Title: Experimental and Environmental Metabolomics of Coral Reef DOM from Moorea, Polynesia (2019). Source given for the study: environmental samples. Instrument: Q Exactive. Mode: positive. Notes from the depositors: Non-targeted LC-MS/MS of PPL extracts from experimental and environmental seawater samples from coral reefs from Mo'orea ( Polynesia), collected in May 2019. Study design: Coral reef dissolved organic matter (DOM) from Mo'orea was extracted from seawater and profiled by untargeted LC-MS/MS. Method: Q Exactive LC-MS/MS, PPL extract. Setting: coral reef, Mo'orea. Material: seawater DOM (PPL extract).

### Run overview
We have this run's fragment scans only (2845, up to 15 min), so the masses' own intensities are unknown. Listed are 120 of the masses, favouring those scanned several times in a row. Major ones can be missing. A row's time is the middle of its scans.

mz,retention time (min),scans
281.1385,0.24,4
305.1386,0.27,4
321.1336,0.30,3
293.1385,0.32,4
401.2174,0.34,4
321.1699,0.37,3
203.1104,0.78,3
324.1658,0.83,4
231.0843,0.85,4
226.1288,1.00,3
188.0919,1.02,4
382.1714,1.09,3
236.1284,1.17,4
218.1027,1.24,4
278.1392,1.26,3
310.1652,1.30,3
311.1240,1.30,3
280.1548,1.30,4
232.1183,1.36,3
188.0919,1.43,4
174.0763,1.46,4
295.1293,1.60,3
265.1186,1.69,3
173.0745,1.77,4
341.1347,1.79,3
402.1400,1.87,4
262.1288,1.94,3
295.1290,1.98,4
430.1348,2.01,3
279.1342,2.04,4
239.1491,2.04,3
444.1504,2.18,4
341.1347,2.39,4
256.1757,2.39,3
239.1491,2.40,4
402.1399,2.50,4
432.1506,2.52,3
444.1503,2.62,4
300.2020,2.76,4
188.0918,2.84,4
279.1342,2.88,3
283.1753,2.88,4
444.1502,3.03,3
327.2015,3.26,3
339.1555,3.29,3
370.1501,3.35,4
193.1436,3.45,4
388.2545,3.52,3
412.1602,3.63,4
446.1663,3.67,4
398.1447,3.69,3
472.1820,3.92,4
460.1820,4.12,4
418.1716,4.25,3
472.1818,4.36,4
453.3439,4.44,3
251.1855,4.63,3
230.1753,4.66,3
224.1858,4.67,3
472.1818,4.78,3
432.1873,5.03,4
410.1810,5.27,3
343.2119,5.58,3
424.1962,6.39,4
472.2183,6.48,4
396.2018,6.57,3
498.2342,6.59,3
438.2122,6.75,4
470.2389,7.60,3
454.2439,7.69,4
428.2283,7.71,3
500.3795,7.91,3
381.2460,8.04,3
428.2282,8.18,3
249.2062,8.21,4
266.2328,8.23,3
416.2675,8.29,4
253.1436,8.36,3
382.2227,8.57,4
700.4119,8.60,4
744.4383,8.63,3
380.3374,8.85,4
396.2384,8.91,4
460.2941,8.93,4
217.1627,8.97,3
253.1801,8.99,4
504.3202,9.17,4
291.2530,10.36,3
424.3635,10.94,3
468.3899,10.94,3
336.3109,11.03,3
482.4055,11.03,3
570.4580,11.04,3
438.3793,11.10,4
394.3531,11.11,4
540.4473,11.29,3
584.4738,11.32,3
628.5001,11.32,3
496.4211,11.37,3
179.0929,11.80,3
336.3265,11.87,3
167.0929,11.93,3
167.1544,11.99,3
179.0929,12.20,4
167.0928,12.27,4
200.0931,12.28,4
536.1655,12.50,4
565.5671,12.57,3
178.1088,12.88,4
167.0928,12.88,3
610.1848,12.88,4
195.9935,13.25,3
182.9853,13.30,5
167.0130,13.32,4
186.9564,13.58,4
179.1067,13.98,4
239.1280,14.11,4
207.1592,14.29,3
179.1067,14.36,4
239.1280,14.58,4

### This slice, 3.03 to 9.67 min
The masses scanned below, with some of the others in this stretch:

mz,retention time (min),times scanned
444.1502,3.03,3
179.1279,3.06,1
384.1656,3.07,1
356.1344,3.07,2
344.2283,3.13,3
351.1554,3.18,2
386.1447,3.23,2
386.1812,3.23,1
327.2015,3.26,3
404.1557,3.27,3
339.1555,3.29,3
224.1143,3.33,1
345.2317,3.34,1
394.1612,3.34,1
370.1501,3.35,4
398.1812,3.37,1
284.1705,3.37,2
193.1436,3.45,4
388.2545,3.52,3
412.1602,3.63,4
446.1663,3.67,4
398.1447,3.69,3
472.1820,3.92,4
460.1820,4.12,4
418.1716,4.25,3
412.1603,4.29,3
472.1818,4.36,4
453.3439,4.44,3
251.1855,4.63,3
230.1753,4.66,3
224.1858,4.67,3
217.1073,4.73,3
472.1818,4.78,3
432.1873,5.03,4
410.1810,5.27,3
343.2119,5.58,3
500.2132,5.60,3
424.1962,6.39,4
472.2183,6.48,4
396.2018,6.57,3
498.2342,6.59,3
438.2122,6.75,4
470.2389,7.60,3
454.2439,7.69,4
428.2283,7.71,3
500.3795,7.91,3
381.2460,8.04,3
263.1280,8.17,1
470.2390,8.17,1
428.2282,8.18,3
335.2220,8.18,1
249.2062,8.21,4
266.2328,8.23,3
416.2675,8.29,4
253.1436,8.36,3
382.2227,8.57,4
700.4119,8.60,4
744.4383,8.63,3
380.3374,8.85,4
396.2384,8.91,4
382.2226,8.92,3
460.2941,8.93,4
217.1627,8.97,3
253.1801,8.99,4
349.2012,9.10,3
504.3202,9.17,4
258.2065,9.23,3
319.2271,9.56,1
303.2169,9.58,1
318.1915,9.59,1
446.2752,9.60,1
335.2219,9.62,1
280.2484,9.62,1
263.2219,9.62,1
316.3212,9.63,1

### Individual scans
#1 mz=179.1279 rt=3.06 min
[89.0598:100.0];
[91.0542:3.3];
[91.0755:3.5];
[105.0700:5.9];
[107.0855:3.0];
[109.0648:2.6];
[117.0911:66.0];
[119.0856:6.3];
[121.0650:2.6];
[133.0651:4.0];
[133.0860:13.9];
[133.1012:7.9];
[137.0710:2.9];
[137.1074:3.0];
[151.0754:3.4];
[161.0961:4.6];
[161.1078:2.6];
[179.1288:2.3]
Losses from the precursor: C2H6O to 133.0860. [M+H]+ of C8H18O4; a weak lead is 2-[2-(2-Ethoxyethoxy)ethoxy]ethanol, CCOCCOCCOCCO or something close to it. Confidence 0.56. Likely class: Organooxygen compounds.
Possible structures for C8H18O4 [M+H]+ (probability): 2-[2-(2-Ethoxyethoxy)ethoxy]ethanol, CCOCCOCCOCCO (0.28) | none of these (0.72)

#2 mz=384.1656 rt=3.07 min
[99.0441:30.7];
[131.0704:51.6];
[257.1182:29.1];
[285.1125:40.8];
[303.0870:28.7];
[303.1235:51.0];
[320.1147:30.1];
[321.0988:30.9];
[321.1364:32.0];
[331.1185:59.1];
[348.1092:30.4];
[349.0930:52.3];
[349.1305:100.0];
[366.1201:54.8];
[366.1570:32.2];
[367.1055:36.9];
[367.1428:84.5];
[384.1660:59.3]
C18H26NO8+; most likely C18H22O8 as [M+NH4]+. No structure assigned. Confidence 0.96.

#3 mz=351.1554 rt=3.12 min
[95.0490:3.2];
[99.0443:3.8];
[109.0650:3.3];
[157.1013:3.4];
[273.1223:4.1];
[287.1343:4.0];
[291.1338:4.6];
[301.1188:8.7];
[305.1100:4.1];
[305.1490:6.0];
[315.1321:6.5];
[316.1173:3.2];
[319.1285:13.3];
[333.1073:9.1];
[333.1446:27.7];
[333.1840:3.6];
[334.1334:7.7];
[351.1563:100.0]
Losses from the precursor: H2O to 333.1446, CH4O to 319.1285, CH2O2 to 305.1490, C2H4O2 to 291.1338. Ion formula probably C17H23N2O6+. Confidence 0.85.

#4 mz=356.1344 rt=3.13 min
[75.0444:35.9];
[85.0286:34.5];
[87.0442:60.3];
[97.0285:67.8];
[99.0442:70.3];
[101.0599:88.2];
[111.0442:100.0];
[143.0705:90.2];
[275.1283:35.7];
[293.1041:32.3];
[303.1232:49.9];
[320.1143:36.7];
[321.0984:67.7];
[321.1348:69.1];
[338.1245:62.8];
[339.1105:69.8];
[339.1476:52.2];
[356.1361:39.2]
Losses from the precursor: H2O to 338.1245, H2O + NH3 to 321.0984, 2 H2O to 320.1143. Ion formula probably C16H22NO8+. Confidence 0.75.

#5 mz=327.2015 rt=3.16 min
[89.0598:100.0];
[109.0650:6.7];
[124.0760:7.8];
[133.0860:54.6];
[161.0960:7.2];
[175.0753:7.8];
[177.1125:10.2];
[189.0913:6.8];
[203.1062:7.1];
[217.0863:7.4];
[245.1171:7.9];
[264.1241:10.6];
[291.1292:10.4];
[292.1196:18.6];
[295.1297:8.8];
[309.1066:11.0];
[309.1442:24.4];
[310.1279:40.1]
Small ions: 133.0860 C6H13O3+, 124.0760 C7H10NO+, 109.0650 C7H9O+, 89.0598 C4H9O2+. Often a marker: 133.0860 (polyethylene glycol unit), 89.0598 (polyethylene glycol unit); isomers are possible.

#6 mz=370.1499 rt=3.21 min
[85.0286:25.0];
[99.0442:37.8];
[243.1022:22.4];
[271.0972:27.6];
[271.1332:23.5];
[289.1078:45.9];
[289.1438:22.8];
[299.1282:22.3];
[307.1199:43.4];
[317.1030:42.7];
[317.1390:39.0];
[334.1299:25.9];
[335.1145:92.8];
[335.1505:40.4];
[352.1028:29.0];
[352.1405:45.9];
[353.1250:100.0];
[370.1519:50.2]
Losses from the precursor: H2O to 352.1405, 2 H2O to 334.1299. The ion is C17H24NO8+. Confidence 0.94.

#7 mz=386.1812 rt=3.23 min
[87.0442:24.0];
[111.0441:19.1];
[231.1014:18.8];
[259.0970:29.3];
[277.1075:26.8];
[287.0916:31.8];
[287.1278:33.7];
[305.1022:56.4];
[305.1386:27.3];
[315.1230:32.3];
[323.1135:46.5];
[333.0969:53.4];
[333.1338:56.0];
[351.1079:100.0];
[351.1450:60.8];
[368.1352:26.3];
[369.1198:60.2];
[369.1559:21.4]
Losses from the precursor: NH3 to 369.1559, H2O + NH3 to 351.1450. C18H28NO8+; most likely C18H24O8 as [M+NH4]+. No structure assigned. Confidence 0.98.

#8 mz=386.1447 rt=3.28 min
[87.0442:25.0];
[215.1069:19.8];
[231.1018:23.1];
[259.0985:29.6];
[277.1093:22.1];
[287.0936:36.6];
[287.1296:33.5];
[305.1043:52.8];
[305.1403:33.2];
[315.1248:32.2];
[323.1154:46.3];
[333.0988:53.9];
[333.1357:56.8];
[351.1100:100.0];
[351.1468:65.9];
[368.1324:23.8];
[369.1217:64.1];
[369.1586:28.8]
Ion formula probably C17H24NO9+. A better scan would help confirm this.

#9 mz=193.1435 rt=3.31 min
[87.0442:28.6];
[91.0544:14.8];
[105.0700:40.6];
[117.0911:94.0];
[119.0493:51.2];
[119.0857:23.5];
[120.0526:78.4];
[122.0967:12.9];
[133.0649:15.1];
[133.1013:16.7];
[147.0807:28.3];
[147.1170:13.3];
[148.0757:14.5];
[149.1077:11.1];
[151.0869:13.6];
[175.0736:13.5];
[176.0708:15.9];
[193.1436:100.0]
C9H21O4+; most likely C9H20O4 as [M+H]+. No structure assigned.

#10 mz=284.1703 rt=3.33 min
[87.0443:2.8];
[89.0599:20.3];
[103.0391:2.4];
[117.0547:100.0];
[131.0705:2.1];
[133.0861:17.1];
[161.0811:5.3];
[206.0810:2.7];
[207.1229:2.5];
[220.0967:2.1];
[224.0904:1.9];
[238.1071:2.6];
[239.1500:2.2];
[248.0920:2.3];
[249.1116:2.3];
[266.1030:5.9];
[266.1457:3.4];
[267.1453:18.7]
[M+NH4]+ of C11H22O7; best candidate, uncertain: COC(=O)COCCOCCOCCOCCO. Confidence 0.68. Likely class: Carboxylic acids and derivatives.
Possible structures for C11H22O7 [M+NH4]+ (probability): COC(=O)COCCOCCOCCOCCO (0.68) | none of these (0.32)

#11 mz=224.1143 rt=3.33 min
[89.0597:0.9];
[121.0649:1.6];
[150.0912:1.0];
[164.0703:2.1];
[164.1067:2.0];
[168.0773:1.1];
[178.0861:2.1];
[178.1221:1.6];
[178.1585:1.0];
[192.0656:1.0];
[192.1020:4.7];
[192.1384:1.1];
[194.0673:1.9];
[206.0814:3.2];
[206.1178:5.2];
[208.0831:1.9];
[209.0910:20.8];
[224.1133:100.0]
C9H14N5O2+; most likely C9H13N5O2 as [M+H]+. No structure assigned. Confidence 0.73.

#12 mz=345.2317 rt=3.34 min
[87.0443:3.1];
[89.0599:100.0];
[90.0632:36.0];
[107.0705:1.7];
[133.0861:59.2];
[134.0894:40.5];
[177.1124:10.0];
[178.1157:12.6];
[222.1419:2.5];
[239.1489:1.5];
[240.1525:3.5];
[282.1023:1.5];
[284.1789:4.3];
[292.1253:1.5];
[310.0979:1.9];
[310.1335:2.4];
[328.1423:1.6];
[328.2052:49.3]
Losses from the precursor: NH3 to 328.2052. Likely heptaethylene glycol, OCCOCCOCCOCCOCCOCCOCCO (C14H30O8, [M+NH4]+). Confidence 0.89. Likely class: Organooxygen compounds. The selected precursor is its M+1 isotope peak.

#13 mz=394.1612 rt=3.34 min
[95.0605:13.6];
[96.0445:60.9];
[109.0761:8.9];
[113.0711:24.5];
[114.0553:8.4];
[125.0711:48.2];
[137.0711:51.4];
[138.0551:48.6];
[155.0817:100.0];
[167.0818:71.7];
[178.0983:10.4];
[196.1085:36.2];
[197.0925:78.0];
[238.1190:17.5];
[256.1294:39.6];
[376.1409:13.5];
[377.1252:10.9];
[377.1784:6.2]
Ion formula probably C18H24N3O7+. Confidence 0.60.

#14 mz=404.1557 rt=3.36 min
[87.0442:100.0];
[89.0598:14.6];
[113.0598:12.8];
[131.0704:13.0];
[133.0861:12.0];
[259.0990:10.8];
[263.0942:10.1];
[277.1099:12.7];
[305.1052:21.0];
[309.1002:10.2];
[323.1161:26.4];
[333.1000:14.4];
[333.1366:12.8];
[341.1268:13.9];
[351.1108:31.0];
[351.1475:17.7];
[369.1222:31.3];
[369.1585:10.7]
Ion formula probably C17H26NO10+. This ion alone may not settle the call.

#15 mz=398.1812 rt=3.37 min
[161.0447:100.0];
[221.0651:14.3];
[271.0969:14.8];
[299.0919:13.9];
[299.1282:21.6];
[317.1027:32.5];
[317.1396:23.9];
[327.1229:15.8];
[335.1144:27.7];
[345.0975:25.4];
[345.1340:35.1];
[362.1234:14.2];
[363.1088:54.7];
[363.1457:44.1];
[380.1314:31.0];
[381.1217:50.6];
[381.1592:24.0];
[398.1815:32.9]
C19H28NO8+; most likely C19H24O8 as [M+NH4]+. No structure assigned. A better scan would help confirm this. Confidence 0.92.

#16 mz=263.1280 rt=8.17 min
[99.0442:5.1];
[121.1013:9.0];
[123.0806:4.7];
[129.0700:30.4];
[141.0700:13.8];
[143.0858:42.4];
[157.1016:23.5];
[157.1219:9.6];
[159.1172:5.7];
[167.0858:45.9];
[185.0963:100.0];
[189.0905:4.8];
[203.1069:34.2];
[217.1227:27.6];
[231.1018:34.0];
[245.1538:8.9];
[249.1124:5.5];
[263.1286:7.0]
The ion is C15H19O4+. Confidence 1.00.

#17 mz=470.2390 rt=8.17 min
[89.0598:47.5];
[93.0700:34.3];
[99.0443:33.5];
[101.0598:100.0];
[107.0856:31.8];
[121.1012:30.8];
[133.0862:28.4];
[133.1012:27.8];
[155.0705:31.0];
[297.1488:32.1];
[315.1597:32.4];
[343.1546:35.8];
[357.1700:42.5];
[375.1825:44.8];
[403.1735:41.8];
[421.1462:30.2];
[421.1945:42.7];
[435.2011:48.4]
The ion is C23H36NO9+. Confidence 1.00.

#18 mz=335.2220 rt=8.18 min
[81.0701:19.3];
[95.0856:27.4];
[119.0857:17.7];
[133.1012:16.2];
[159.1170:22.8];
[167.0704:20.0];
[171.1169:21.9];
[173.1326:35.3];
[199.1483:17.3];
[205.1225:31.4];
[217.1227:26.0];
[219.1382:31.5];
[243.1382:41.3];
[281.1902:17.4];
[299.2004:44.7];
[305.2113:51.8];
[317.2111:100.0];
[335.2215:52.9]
C20H31O4+; most likely C20H30O4 as [M+H]+. No structure assigned. Confidence 0.83.

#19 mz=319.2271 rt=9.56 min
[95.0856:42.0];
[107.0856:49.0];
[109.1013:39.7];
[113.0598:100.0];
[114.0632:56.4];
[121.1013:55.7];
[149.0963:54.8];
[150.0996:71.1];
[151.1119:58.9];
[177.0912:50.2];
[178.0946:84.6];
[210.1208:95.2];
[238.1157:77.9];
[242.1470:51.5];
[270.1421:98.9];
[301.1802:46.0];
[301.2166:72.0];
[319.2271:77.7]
The ion is C20H31O3+. Confidence 0.91.

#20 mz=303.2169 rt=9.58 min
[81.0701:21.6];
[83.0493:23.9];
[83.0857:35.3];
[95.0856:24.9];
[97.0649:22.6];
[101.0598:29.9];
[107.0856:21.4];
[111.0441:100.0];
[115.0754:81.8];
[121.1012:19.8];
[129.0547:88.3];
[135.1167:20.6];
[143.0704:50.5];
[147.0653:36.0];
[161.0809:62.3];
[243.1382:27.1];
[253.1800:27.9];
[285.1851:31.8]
C16H31O5+; most likely C16H30O5 as [M+H]+. No structure assigned. Confidence 0.97.

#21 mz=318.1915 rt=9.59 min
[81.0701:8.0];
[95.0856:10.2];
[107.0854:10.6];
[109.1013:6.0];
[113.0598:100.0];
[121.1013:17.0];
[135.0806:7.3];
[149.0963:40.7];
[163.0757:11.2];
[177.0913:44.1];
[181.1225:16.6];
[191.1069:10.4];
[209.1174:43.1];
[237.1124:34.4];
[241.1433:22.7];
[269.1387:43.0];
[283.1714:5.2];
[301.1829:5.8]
C15H28NO6+; most likely C15H24O6 as [M+NH4]+. No structure assigned. Confidence 0.97.

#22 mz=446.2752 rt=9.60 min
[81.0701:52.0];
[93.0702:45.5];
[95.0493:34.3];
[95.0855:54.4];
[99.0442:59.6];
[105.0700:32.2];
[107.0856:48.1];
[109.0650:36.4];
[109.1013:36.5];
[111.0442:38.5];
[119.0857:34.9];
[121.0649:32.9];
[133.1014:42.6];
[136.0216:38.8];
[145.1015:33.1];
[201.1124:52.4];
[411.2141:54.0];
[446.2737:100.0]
C22H40NO8+; most likely C22H36O8 as [M+NH4]+. No structure assigned. Confidence 0.95.

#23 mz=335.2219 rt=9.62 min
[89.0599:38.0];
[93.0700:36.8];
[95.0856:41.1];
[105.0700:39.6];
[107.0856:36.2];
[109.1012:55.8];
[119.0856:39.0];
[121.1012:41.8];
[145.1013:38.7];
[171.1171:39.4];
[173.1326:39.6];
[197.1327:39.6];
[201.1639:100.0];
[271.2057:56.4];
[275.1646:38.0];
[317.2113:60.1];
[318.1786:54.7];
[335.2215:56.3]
C20H31O4+; most likely C20H30O4 as [M+H]+. No structure assigned. Confidence 0.92.
Possible structures for C20H30O4 [M+H]+ (probability): CC(C)C1(O)C=C2C(=O)CC3C(C)(C(=O)O)CCCC3(C)C2CC1 (0.06) | 9,13-Epidioxy-8(14)-abieten-18-oic acid, CC(C)C12C=C3CCC4C(C)(C(=O)O)CCCC4(C)C3(CC1)OO2 (0.05) | C=CC1(C)CC(O)C2(CCC3C(C)(C(=O)O)CCCC3(C)C2=O)C1 (0.04) | CC(C)C12OC1CC1=C(CCC3C(C)(C(=O)O)CCCC13C)C2O (0.03) | none of these (0.82)

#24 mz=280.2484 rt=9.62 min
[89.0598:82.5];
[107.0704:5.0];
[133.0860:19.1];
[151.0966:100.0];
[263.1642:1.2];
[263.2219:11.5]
C14H34NO4+; most likely C14H30O4 as [M+NH4]+. No structure assigned. Confidence 0.99. Likely class: Organooxygen compounds.
Possible structures for C14H30O4 [M+NH4]+ (probability): 2-[2-(2-octoxyethoxy)ethoxy]ethanol, CCCCCCCCOCCOCCOCCO (0.43) | none of these (0.57)

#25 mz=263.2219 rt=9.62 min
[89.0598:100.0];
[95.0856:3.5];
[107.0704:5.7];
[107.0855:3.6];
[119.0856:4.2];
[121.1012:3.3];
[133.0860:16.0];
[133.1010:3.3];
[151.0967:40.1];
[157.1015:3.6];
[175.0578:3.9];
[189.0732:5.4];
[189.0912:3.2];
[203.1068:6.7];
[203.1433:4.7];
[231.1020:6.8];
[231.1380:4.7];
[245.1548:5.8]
Appears at about the same time as scan 24, and together they fit one molecule, C14H30O4, as [M+NH4]+ there and [M+H]+ here. [M+H]+ of C14H30O4; a weak lead is 2-[2-(2-octoxyethoxy)ethoxy]ethanol, CCCCCCCCOCCOCCOCCO or something close to it. Confidence 0.51. Likely class: Organooxygen compounds.
Possible structures for C14H30O4 [M+H]+ (probability): 2-[2-(2-octoxyethoxy)ethoxy]ethanol, CCCCCCCCOCCOCCOCCO (0.20) | none of these (0.80)

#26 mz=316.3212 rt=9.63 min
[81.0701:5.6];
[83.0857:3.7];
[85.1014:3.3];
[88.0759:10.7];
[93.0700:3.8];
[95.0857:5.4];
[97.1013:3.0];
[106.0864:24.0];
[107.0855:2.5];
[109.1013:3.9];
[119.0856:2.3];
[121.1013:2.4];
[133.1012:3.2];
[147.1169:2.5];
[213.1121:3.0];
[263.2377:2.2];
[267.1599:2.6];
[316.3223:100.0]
The ion is C19H42NO2+. Confidence 0.91.

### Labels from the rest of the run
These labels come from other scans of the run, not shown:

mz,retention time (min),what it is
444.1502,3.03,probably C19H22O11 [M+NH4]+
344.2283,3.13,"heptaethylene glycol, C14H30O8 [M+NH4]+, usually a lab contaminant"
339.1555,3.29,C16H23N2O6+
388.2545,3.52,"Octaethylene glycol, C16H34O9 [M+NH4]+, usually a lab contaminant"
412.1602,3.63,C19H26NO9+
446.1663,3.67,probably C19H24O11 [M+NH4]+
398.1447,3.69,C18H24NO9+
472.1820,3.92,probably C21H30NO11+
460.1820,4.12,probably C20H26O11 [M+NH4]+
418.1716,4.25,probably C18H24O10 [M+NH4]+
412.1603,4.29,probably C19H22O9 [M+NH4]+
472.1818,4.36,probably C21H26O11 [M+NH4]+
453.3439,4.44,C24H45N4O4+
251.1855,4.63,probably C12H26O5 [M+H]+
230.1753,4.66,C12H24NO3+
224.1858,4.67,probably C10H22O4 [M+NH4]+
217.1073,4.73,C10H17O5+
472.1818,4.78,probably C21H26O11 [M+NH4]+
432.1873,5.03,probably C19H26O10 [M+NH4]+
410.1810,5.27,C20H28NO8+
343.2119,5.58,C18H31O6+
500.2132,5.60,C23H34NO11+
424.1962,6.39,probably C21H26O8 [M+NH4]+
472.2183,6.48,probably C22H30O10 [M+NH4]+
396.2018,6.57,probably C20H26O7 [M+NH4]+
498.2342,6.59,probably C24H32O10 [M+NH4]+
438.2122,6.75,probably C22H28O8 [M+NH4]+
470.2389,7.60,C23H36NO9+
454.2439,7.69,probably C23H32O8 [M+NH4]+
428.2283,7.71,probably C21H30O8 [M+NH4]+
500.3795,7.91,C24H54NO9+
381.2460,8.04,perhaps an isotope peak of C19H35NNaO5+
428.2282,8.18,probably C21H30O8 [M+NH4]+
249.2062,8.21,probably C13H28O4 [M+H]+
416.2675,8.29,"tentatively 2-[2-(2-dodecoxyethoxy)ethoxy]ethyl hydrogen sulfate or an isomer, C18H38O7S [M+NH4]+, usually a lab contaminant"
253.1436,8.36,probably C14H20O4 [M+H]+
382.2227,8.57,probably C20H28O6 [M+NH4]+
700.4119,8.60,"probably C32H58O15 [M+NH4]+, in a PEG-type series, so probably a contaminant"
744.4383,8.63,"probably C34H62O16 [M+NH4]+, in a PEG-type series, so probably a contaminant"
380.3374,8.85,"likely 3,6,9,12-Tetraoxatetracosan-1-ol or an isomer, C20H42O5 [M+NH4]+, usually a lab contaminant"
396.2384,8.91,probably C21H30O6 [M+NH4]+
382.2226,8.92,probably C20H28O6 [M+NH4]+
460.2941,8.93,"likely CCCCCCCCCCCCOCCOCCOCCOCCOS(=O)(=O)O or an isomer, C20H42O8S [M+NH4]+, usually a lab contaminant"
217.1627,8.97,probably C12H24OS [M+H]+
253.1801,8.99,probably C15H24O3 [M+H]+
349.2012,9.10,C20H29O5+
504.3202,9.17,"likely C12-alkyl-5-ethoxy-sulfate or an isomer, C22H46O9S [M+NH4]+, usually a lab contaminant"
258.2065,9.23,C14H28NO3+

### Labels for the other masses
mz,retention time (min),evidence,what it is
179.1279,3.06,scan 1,"tentatively 2-[2-(2-Ethoxyethoxy)ethoxy]ethanol or an isomer, C8H18O4 [M+H]+, usually a lab contaminant"
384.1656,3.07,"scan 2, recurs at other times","probably C18H22O8 [M+NH4]+ (perhaps background, or a peak's tail)"
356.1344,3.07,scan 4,tentatively C16H22NO8+
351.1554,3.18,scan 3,tentatively C17H23N2O6+
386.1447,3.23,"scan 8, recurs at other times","tentatively C17H24NO9+ (perhaps background, or a peak's tail)"
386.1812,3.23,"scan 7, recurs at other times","probably C18H24O8 [M+NH4]+ (perhaps background, or a peak's tail)"
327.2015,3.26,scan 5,not assigned
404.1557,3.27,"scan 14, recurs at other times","tentatively C17H26NO10+ (perhaps background, or a peak's tail)"
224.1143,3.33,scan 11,probably C9H13N5O2 [M+H]+
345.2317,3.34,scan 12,perhaps an isotope peak of C14H34NO8+
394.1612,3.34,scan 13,tentatively C18H24N3O7+
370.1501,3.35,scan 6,C17H24NO8+
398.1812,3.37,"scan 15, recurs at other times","probably C19H24O8 [M+NH4]+ (perhaps background, or a peak's tail)"
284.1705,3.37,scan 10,"tentatively COC(=O)COCCOCCOCCOCCO, C11H22O7 [M+NH4]+, usually a lab contaminant"
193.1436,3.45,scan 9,probably C9H20O4 [M+H]+
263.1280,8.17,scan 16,C15H19O4+
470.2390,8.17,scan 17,C23H36NO9+
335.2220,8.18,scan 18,probably C20H30O4 [M+H]+
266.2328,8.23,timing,probably [M+NH4]+ of the molecule that gives 249.2062 (C13H28O4)
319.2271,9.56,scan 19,C20H31O3+
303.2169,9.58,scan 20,probably C16H30O5 [M+H]+
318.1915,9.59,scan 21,probably C15H24O6 [M+NH4]+
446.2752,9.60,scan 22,probably C22H36O8 [M+NH4]+
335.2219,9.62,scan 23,probably C20H30O4 [M+H]+
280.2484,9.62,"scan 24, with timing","probably [M+NH4]+ of the molecule that gives 263.2219 (tentatively 2-[2-(2-octoxyethoxy)ethoxy]ethanol or an isomer), usually a lab contaminant"
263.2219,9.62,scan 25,"tentatively 2-[2-(2-octoxyethoxy)ethoxy]ethanol or an isomer, C14H30O4 [M+H]+, usually a lab contaminant"
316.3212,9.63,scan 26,C19H42NO2+

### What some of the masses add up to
- At 8.21 min, 2 masses probably come from one molecule, C13H28O4: 249.2062 [M+H]+ and 266.2328 [M+NH4]+.
- At 9.62 min, 2 masses probably come from one molecule, tentatively 2-[2-(2-octoxyethoxy)ethoxy]ethanol or an isomer (C14H30O4), usually a lab contaminant: 263.2219 [M+H]+ and 280.2484 [M+NH4]+.